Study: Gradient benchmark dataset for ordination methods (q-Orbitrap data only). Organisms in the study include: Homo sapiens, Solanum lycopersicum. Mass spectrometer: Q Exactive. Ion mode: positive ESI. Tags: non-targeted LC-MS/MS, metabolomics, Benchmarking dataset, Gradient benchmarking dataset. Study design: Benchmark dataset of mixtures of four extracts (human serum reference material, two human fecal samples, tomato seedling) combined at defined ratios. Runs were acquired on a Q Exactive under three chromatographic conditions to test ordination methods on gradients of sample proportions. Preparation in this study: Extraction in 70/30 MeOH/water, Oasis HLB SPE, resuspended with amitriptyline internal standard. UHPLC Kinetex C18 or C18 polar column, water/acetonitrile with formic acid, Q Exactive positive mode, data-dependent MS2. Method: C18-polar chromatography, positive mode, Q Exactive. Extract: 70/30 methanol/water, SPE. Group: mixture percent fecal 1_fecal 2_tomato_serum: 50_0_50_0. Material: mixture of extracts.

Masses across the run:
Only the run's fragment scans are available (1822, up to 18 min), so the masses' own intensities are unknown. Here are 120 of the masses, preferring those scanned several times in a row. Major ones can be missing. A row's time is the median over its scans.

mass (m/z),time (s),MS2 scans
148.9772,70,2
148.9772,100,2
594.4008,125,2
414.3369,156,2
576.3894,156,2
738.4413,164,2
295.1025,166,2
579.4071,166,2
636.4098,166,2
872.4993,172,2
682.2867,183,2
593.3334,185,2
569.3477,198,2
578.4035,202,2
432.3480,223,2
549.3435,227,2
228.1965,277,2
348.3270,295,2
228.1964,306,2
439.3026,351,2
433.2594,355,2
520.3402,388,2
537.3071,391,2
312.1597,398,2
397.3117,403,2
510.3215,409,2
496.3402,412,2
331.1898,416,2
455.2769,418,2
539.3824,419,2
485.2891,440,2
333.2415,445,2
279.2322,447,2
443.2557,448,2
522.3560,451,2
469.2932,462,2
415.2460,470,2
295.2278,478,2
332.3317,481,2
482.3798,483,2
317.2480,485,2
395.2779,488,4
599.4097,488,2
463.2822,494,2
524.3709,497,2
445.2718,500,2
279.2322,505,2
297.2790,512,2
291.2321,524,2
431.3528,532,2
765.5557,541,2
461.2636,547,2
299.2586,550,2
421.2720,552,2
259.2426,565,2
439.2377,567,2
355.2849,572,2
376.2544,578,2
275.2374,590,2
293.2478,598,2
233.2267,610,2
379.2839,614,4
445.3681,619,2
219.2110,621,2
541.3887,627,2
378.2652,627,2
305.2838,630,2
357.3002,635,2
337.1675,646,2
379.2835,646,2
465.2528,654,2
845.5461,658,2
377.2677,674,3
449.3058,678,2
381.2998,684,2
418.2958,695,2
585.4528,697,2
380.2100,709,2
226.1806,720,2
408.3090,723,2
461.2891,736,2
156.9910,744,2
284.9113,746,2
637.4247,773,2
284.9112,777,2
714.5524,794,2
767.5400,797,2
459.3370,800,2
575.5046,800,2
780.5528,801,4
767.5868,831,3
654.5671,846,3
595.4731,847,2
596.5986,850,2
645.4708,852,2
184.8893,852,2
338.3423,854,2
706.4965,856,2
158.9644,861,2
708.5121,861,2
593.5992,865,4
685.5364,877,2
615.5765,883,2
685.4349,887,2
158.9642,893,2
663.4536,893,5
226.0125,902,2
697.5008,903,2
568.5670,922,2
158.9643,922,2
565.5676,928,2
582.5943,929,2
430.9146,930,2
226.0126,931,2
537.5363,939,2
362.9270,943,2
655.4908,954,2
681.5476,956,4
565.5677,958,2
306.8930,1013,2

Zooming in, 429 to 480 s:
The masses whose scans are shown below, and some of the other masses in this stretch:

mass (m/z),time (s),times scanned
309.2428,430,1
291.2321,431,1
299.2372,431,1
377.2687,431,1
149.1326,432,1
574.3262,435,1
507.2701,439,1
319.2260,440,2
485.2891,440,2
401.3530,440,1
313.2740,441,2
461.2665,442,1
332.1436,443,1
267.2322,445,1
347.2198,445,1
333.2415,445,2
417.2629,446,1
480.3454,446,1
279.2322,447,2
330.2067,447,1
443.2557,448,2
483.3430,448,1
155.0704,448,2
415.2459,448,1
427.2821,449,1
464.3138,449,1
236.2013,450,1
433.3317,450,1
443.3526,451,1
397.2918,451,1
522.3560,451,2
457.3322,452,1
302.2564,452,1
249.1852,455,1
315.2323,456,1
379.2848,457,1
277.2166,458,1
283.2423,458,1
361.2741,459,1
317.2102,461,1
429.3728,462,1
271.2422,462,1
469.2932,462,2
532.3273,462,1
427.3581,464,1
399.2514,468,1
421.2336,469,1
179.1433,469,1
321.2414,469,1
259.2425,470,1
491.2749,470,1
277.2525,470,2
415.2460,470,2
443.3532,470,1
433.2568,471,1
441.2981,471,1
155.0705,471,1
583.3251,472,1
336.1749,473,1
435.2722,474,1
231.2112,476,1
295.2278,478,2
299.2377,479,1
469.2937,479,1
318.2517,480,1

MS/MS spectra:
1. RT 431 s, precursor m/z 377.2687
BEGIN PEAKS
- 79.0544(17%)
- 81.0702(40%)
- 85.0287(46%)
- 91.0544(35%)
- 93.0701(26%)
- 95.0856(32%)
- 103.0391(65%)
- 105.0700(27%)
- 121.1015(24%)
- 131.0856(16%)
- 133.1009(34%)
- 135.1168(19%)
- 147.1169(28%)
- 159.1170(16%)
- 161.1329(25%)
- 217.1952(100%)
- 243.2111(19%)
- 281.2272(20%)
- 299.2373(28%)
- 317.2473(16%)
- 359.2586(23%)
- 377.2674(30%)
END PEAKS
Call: Best ion formula, uncertain: C21H38NaO4+. Confidence 0.64.
Assigned peaks:
- m/z 377.2674 C21H38NaO4+ precursor
- m/z 317.2473 C21H33O2+
- m/z 299.2373 C21H31O+
- m/z 281.2272 C21H29+
- m/z 243.2111 C18H27+
- m/z 217.1952 C16H25+
- m/z 161.1329 C12H17+
- m/z 159.1170 C12H15+
- m/z 147.1169 C11H15+
- m/z 135.1168 C10H15+
- m/z 133.1009 C10H13+
- m/z 131.0856 C10H11+
- m/z 105.0700 C8H9+
- m/z 103.0391 C4H7O3+
- m/z 95.0856 C7H11+
- m/z 93.0701 C7H9+
- m/z 91.0544 C7H7+
- m/z 85.0287 C4H5O2+
- m/z 81.0702 C6H9+
- m/z 79.0544 C6H7+

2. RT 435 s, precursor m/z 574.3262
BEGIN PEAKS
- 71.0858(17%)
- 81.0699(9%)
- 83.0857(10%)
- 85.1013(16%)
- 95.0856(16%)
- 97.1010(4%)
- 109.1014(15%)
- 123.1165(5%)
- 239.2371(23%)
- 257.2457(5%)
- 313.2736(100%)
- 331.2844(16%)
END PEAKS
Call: A weak lead: SQMG 16:0, C25H48O11S, [M+NH4]+. Confidence 0.59.
Assigned peaks:
- m/z 331.2844 C19H39O4+
- m/z 313.2736 C19H37O3+
- m/z 239.2371 C16H31O+
- m/z 123.1165 C9H15+
- m/z 109.1014 C8H13+
- m/z 97.1010 C7H13+
- m/z 95.0856 C7H11+
- m/z 85.1013 C6H13+
- m/z 83.0857 C6H11+
- m/z 81.0699 C6H9+
- m/z 71.0858 C5H11+

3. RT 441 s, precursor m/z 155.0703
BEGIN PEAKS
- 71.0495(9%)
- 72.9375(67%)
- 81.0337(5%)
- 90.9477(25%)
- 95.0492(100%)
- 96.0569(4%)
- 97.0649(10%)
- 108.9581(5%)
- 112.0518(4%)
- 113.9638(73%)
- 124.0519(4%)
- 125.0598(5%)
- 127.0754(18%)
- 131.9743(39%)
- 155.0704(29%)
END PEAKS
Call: The ion is C8H11O3+. Much of the strong signal is not assigned to this ion.

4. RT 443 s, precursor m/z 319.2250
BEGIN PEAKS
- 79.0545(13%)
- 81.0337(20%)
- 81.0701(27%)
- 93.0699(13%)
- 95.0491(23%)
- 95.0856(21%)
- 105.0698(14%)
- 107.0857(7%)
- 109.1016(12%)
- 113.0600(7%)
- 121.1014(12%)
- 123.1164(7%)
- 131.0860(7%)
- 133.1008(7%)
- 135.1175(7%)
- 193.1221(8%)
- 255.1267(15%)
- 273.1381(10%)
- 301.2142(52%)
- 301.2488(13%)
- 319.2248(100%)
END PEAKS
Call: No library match. Ranked ion formulas (unconfirmed): C18H32NaO3+ 0.36. Mass differences fit H2O to 301.2142. Fragments with one fitting formula: 133.1008 C10H13+, 123.1164 C9H15+, 113.0600 C6H9O2+, 109.1016 C8H13+, 107.0857 C8H11+, 105.0698 C8H9+, 95.0856 C7H11+, 95.0491 C6H7O+, 93.0699 C7H9+, 81.0701 C6H9+, 81.0337 C5H5O+, 79.0545 C6H7+.

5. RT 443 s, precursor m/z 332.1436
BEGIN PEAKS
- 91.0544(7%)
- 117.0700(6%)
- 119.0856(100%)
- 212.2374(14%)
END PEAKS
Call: Best ion formula, uncertain: C17H22N3O2S+. Confidence 0.64.
Assigned peaks:
- m/z 119.0856 C9H11+
- m/z 117.0700 C9H9+
- m/z 91.0544 C7H7+

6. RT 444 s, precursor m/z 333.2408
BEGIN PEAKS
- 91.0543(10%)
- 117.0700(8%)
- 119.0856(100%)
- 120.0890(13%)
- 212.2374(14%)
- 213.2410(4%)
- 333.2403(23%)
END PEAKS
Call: Best ion formula, uncertain: C19H34NaO3+. This ion alone may not settle the call. Confidence 0.68.
Assigned peaks:
- m/z 333.2403 C19H34NaO3+ precursor
- m/z 119.0856 C9H11+
- m/z 117.0700 C9H9+
- m/z 91.0543 C7H7+

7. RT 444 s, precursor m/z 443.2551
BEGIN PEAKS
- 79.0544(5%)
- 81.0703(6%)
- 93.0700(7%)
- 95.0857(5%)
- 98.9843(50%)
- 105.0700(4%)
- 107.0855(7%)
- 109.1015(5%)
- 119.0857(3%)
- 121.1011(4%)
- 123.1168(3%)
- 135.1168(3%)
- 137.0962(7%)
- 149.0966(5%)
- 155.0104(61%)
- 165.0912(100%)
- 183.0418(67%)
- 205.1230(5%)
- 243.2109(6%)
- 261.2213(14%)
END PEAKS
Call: Best ion formula, uncertain: C23H40O6P+. This ion alone may not settle the call. Confidence 0.75.
Assigned peaks:
- m/z 261.2213 C18H29O+
- m/z 243.2109 C18H27+
- m/z 205.1230 C13H17O2+
- m/z 183.0418 C5H12O5P+
- m/z 165.0912 C10H13O2+
- m/z 155.0104 C3H8O5P+
- m/z 149.0966 C10H13O+
- m/z 137.0962 C9H13O+
- m/z 109.1015 C8H13+
- m/z 107.0855 C8H11+
- m/z 105.0700 C8H9+
- m/z 98.9843 H4O4P+
- m/z 95.0857 C7H11+
- m/z 93.0700 C7H9+
- m/z 81.0703 C6H9+
- m/z 79.0544 C6H7+

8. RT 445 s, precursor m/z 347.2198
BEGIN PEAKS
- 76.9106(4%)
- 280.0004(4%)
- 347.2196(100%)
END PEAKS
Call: Best ion formula, uncertain: C19H32NaO4+. This ion alone may not settle the call.

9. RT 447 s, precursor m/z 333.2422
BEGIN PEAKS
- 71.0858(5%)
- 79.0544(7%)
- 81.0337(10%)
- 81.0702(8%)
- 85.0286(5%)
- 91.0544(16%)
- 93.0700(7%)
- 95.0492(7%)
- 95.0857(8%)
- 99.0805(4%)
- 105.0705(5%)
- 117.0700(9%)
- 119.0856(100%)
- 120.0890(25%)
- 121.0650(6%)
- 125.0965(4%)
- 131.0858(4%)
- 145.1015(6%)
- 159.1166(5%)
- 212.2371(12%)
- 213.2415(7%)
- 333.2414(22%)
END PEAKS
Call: Best ion formula, uncertain: C21H33O3+. Confidence 0.79.
Assigned peaks:
- m/z 333.2414 C21H33O3+ precursor
- m/z 159.1166 C12H15+
- m/z 145.1015 C11H13+
- m/z 131.0858 C10H11+
- m/z 125.0965 C8H13O+
- m/z 121.0650 C8H9O+
- m/z 119.0856 C9H11+
- m/z 117.0700 C9H9+
- m/z 105.0705 C8H9+
- m/z 99.0805 C6H11O+
- m/z 95.0857 C7H11+
- m/z 95.0492 C6H7O+
- m/z 93.0700 C7H9+
- m/z 91.0544 C7H7+
- m/z 85.0286 C4H5O2+
- m/z 81.0702 C6H9+
- m/z 81.0337 C5H5O+
- m/z 79.0544 C6H7+
- m/z 71.0858 C5H11+

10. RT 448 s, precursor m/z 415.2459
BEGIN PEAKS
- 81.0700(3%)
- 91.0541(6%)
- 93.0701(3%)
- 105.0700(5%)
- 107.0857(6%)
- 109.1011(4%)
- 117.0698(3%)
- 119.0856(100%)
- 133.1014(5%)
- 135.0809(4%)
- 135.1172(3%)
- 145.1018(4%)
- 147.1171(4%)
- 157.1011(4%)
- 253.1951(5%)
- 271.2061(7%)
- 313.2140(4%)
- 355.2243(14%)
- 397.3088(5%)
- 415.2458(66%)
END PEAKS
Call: Best ion formula, uncertain: C23H36NaO5+. Confidence 0.79.
Assigned peaks:
- m/z 415.2458 C23H36NaO5+ precursor
- m/z 355.2243 C21H32NaO3+ loss of C2H4O2
- m/z 313.2140 C19H30NaO2+
- m/z 271.2061 C19H27O+
- m/z 253.1951 C19H25+
- m/z 157.1011 C12H13+
- m/z 133.1014 C10H13+
- m/z 119.0856 C9H11+
- m/z 107.0857 C8H11+
- m/z 105.0700 C8H9+
- m/z 91.0541 C7H7+

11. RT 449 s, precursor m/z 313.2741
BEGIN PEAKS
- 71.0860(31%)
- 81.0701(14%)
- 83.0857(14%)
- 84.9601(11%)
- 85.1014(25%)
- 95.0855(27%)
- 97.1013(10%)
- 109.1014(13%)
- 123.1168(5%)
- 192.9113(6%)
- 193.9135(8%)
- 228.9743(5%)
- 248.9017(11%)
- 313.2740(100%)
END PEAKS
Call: Probably MG 16:0, C19H38O4, as [M+H-H2O]+. Confidence 0.85.
Assigned peaks:
- m/z 313.2740 C19H37O3+ precursor
- m/z 123.1168 C9H15+
- m/z 109.1014 C8H13+
- m/z 97.1013 C7H13+
- m/z 95.0855 C7H11+
- m/z 85.1014 C6H13+
- m/z 83.0857 C6H11+
- m/z 81.0701 C6H9+
- m/z 71.0860 C5H11+

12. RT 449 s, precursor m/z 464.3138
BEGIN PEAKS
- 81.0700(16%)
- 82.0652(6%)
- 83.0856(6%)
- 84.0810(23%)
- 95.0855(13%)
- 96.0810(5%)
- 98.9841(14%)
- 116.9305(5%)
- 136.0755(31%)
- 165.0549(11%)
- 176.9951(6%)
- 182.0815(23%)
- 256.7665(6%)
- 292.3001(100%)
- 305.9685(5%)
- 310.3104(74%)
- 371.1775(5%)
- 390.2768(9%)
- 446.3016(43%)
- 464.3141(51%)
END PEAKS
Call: Probably LPE O-18:2, C23H46NO6P, as [M+H]+. Confidence 0.89.
Assigned peaks:
- m/z 464.3141 C23H47NO6P+ precursor
- m/z 390.2768 C20H41NO4P+ loss of C3H6O2
- m/z 310.3104 C20H40NO+
- m/z 292.3001 C20H38N+
- m/z 182.0815 C9H12NO3+
- m/z 176.9951 C5H6O5P+
- m/z 165.0549 C9H9O3+
- m/z 136.0755 C8H10NO+
- m/z 98.9841 H4O4P+
- m/z 96.0810 C6H10N+
- m/z 95.0855 C7H11+
- m/z 84.0810 C5H10N+
- m/z 83.0856 C6H11+
- m/z 82.0652 C5H8N+
- m/z 81.0700 C6H9+

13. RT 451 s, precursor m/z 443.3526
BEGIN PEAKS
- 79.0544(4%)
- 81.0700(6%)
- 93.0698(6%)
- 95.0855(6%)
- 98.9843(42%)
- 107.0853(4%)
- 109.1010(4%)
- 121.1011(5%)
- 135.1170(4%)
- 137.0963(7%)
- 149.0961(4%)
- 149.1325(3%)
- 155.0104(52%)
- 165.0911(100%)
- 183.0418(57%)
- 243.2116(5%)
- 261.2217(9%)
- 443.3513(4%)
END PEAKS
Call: The ion is C29H47O3+. Much of the strong signal is not assigned to this ion.

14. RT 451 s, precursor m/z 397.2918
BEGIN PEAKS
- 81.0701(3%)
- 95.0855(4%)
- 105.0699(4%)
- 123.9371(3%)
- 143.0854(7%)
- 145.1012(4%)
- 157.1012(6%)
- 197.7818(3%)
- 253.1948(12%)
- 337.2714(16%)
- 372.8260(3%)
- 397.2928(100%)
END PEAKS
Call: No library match. No confident formula. Mass differences fit C2H4O2 to 337.2714. Fragments with one fitting formula: 157.1012 C12H13+, 145.1012 C11H13+, 143.0854 C11H11+, 105.0699 C8H9+, 95.0855 C7H11+, 81.0701 C6H9+.

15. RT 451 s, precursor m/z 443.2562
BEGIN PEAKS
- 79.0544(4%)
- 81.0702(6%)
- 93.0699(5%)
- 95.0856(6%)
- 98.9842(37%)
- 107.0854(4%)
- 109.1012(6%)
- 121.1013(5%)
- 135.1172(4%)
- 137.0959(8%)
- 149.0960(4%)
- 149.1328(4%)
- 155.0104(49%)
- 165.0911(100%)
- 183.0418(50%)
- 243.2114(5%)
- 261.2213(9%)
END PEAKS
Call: Best ion formula, uncertain: C23H40O6P+. This ion alone may not settle the call. Confidence 0.86.
Assigned peaks:
- m/z 261.2213 C18H29O+
- m/z 243.2114 C18H27+
- m/z 183.0418 C5H12O5P+
- m/z 165.0911 C10H13O2+
- m/z 155.0104 C3H8O5P+
- m/z 149.0960 C10H13O+
- m/z 137.0959 C9H13O+
- m/z 109.1012 C8H13+
- m/z 107.0854 C8H11+
- m/z 98.9842 H4O4P+
- m/z 95.0856 C7H11+
- m/z 93.0699 C7H9+
- m/z 81.0702 C6H9+

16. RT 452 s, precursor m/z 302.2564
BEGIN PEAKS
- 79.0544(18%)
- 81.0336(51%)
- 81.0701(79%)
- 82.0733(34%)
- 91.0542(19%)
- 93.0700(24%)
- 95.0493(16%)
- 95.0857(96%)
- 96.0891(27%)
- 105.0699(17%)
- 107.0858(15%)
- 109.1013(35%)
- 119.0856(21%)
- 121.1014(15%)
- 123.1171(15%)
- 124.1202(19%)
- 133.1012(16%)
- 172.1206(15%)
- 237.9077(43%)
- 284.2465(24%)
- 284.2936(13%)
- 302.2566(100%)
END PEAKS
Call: Best ion formula, uncertain: C21H33O+. What was isolated is the M+1 isotope of that ion. Confidence 0.68.

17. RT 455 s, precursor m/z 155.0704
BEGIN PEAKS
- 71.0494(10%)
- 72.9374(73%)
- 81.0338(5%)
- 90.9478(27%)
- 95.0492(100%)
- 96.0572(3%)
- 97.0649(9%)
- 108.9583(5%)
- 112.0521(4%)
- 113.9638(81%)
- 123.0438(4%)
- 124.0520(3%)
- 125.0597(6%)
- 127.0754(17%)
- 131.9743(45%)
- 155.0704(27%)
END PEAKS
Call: The ion is C8H11O3+. Much of the strong signal is not assigned to this ion.

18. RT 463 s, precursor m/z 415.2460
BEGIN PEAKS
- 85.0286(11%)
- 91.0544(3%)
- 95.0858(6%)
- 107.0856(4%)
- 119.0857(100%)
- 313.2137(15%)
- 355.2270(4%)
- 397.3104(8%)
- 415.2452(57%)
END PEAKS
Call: C23H36NaO5+; most likely C23H36O5 as [M+Na]+. No structure assigned. Confidence 0.75.
Assigned peaks:
- m/z 415.2452 C23H36NaO5+ precursor
- m/z 355.2270 C23H31O3+
- m/z 313.2137 C19H30NaO2+
- m/z 119.0857 C9H11+
- m/z 95.0858 C7H11+
- m/z 85.0286 C4H5O2+

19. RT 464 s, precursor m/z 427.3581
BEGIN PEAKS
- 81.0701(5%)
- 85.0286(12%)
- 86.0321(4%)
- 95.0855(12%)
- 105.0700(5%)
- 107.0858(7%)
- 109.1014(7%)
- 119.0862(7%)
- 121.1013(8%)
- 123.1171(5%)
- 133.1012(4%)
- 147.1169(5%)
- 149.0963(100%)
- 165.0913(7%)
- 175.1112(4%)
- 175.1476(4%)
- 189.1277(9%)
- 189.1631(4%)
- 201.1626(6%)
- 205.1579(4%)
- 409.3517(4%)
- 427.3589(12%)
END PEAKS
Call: C29H47O2+; most likely C29H46O2 as [M+H]+. No structure assigned. Confidence 0.80.
Structure candidates for C29H46O2 [M+H]+, most likely first:
- CC(C)=CCCC(C)=CCCC(C)CCCC1(C)CCc2c(C)c(O)c(C)c(C)c2O1 0.14
- CC(=CCCC1(C)CCc2c(C)cc(C)c(C)c2O1)CCC=C(C)CCCC(C)CO (in silico) 0.09
- none of these 0.77
Assigned peaks:
- m/z 427.3589 C29H47O2+ precursor
- m/z 205.1579 C14H21O+
- m/z 189.1631 C14H21+
- m/z 189.1277 C13H17O+
- m/z 175.1476 C13H19+
- m/z 175.1112 C12H15O+
- m/z 165.0913 C10H13O2+
- m/z 149.0963 C10H13O+
- m/z 147.1169 C11H15+
- m/z 133.1012 C10H13+
- m/z 123.1171 C9H15+
- m/z 119.0862 C9H11+
- m/z 109.1014 C8H13+
- m/z 107.0858 C8H11+
- m/z 105.0700 C8H9+
- m/z 95.0855 C7H11+
- m/z 85.0286 C4H5O2+
- m/z 81.0701 C6H9+

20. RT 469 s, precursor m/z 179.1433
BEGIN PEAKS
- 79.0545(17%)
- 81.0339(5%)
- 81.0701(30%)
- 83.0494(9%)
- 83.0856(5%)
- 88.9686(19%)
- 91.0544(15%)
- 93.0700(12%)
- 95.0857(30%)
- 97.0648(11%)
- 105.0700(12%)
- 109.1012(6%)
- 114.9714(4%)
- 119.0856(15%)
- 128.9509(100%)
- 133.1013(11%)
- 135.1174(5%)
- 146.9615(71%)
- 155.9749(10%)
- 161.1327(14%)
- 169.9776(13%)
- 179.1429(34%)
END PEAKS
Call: The ion is C12H19O+.

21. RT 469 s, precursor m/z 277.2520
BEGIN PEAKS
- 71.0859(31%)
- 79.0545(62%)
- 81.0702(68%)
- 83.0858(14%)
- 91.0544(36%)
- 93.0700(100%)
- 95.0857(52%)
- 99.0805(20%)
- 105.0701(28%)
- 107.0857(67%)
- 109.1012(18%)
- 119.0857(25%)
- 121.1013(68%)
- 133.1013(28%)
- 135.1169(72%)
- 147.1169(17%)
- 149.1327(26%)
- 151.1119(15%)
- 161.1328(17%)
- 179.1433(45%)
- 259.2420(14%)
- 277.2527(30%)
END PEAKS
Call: The ion is C19H33O+. Confidence 0.98.
Assigned peaks:
- m/z 277.2527 C19H33O+ precursor
- m/z 259.2420 C19H31+ loss of H2O
- m/z 179.1433 C12H19O+ loss of C7H14
- m/z 161.1328 C12H17+
- m/z 151.1119 C10H15O+
- m/z 149.1327 C11H17+
- m/z 147.1169 C11H15+
- m/z 135.1169 C10H15+
- m/z 133.1013 C10H13+
- m/z 119.0857 C9H11+
- m/z 109.1012 C8H13+
- m/z 107.0857 C8H11+
- m/z 105.0701 C8H9+
- m/z 99.0805 C6H11O+
- m/z 95.0857 C7H11+
- m/z 93.0700 C7H9+
- m/z 91.0544 C7H7+
- m/z 83.0858 C6H11+
- m/z 81.0702 C6H9+
- m/z 79.0545 C6H7+
- m/z 71.0859 C5H11+

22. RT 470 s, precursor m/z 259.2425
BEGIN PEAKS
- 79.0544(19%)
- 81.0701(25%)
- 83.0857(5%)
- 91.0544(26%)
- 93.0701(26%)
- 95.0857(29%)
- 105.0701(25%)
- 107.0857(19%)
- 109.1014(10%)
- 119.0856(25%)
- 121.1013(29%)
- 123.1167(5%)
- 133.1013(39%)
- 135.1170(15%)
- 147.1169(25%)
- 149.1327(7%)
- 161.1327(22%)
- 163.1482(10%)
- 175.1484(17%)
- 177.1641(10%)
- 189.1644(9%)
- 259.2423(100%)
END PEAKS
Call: The ion is C19H31+. Confidence 1.00.
Assigned peaks:
- m/z 259.2423 C19H31+ precursor
- m/z 189.1644 C14H21+ loss of C5H10
- m/z 177.1641 C13H21+ loss of C6H10
- m/z 175.1484 C13H19+ loss of C6H12
- m/z 163.1482 C12H19+ loss of C7H12
- m/z 161.1327 C12H17+ loss of C7H14
- m/z 149.1327 C11H17+
- m/z 147.1169 C11H15+
- m/z 135.1170 C10H15+
- m/z 133.1013 C10H13+
- m/z 123.1167 C9H15+
- m/z 119.0856 C9H11+
- m/z 109.1014 C8H13+
- m/z 107.0857 C8H11+
- m/z 105.0701 C8H9+
- m/z 95.0857 C7H11+
- m/z 93.0701 C7H9+
- m/z 91.0544 C7H7+
- m/z 83.0857 C6H11+
- m/z 81.0701 C6H9+
- m/z 79.0544 C6H7+

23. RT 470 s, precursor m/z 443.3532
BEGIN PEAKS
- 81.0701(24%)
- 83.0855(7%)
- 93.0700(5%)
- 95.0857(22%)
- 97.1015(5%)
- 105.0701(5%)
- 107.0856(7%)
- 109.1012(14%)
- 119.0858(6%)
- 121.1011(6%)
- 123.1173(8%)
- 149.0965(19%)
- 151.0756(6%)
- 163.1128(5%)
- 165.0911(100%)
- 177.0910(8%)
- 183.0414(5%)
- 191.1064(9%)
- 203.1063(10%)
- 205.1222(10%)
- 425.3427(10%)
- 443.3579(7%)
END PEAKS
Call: The ion is C29H47O3+. Confidence 1.00. Likely class: Prenol lipids.
Assigned peaks:
- m/z 425.3427 C29H45O2+ loss of H2O
- m/z 205.1222 C13H17O2+
- m/z 203.1063 C13H15O2+
- m/z 191.1064 C12H15O2+
- m/z 177.0910 C11H13O2+
- m/z 165.0911 C10H13O2+
- m/z 163.1128 C11H15O+
- m/z 151.0756 C9H11O2+
- m/z 149.0965 C10H13O+
- m/z 123.1173 C9H15+
- m/z 119.0858 C9H11+
- m/z 109.1012 C8H13+
- m/z 107.0856 C8H11+
- m/z 105.0701 C8H9+
- m/z 97.1015 C7H13+
- m/z 95.0857 C7H11+
- m/z 93.0700 C7H9+
- m/z 83.0855 C6H11+
- m/z 81.0701 C6H9+

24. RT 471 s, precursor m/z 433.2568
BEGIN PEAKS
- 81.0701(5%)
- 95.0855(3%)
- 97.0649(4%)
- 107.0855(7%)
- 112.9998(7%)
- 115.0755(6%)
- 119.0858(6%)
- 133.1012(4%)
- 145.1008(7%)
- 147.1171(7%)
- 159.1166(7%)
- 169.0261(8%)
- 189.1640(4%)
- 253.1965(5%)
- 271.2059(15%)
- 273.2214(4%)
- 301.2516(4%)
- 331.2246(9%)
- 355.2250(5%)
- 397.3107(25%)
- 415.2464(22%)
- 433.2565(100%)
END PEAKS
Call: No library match. No confident formula. Mass differences fit H2O to 415.2464. Fragments with one fitting formula: 159.1166 C12H15+, 147.1171 C11H15+, 145.1008 C11H13+, 133.1012 C10H13+, 119.0858 C9H11+, 115.0755 C6H11O2+, 107.0855 C8H11+, 97.0649 C6H9O+, 95.0855 C7H11+, 81.0701 C6H9+.

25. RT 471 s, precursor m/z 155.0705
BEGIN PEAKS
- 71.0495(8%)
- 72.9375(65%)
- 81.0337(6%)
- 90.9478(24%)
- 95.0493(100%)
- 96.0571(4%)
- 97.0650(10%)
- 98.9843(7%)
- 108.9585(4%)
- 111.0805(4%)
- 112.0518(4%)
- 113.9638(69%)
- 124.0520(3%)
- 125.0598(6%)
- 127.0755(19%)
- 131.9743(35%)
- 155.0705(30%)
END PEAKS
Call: The ion is C8H11O3+. Much of the strong signal is not assigned to this ion.

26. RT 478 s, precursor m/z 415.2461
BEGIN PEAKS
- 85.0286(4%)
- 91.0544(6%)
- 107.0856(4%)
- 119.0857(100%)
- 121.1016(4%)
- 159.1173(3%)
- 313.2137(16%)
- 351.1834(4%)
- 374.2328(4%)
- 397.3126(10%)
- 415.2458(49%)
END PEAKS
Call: C23H36NaO5+; most likely C23H36O5 as [M+Na]+. No structure assigned. Confidence 0.74.
Assigned peaks:
- m/z 415.2458 C23H36NaO5+ precursor
- m/z 313.2137 C19H30NaO2+
- m/z 119.0857 C9H11+
- m/z 107.0856 C8H11+
- m/z 91.0544 C7H7+

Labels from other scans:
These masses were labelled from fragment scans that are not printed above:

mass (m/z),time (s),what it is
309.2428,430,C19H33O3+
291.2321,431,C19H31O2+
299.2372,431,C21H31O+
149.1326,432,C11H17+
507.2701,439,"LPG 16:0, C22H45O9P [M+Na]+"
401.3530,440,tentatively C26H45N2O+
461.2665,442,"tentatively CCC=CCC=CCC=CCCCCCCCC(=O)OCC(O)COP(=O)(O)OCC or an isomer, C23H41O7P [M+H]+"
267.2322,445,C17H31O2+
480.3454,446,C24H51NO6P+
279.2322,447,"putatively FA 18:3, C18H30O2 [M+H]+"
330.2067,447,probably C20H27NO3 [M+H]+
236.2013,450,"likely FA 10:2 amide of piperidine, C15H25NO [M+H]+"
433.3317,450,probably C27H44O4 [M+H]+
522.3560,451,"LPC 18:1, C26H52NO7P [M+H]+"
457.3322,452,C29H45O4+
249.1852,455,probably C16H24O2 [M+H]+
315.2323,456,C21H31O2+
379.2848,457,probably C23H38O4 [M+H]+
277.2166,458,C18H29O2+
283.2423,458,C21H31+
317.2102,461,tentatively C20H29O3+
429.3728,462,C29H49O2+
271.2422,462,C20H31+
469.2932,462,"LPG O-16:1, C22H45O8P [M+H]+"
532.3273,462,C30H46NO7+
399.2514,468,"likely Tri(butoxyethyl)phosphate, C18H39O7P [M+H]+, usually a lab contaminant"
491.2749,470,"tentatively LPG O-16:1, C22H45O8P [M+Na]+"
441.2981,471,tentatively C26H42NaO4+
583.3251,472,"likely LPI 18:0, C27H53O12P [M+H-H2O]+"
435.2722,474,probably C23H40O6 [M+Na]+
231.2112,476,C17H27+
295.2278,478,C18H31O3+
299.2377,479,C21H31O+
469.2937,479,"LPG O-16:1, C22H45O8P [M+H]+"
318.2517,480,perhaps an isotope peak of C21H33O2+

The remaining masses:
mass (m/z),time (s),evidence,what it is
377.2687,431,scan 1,tentatively C21H38NaO4+
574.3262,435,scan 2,"tentatively SQMG 16:0, C25H48O11S [M+NH4]+"
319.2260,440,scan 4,unknown
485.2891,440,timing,probably [M+H]+ of the molecule that gives 507.2701 (LPG 16:0)
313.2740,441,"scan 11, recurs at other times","likely MG 16:0, C19H38O4 [M+H-H2O]+ (perhaps background, or a peak's tail)"
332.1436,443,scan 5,tentatively C17H22N3O2S+
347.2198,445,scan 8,tentatively C19H32NaO4+
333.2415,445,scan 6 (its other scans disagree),tentatively C19H34NaO3+
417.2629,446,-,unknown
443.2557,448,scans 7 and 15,tentatively C23H40O6P+
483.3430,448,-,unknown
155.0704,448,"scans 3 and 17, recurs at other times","probably C8H11O3+ (the spectrum may be mixed) (perhaps background, or a peak's tail)"
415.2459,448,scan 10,tentatively C23H36NaO5+
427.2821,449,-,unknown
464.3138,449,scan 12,"likely LPE O-18:2, C23H46NO6P [M+H]+"
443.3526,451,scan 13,probably C29H47O3+ (the spectrum may be mixed)
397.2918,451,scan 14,unknown
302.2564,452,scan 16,perhaps an isotope peak of C21H33O+
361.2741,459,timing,probably [M+H-H2O]+ of the molecule that gives 379.2848 (C23H38O4)
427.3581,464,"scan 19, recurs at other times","probably C29H46O2 [M+H]+ (perhaps background, or a peak's tail)"
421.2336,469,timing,"probably [M+Na]+ of the molecule that gives 399.2514 (likely Tri(butoxyethyl)phosphate), usually a lab contaminant"
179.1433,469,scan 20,probably C12H19O+
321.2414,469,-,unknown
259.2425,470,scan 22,C19H31+
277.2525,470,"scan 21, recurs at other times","C19H33O+ (perhaps background, or a peak's tail)"
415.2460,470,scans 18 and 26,probably C23H36O5 [M+Na]+
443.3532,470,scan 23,C29H47O3+
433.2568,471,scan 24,unknown
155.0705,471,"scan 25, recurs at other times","probably C8H11O3+ (the spectrum may be mixed) (perhaps background, or a peak's tail)"
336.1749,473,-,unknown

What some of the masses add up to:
- At 439 s, 2 masses probably come from one molecule, LPG 16:0 (C22H45O9P): 507.2701 [M+Na]+ and 485.2891 [M+H]+.
- At 457 s, 2 masses probably come from one molecule, C23H38O4: 379.2848 [M+H]+ and 361.2741 [M+H-H2O]+.
- At 468 s, 2 masses probably come from one molecule, likely Tri(butoxyethyl)phosphate (C18H39O7P), usually a lab contaminant: 399.2514 [M+H]+ and 421.2336 [M+Na]+.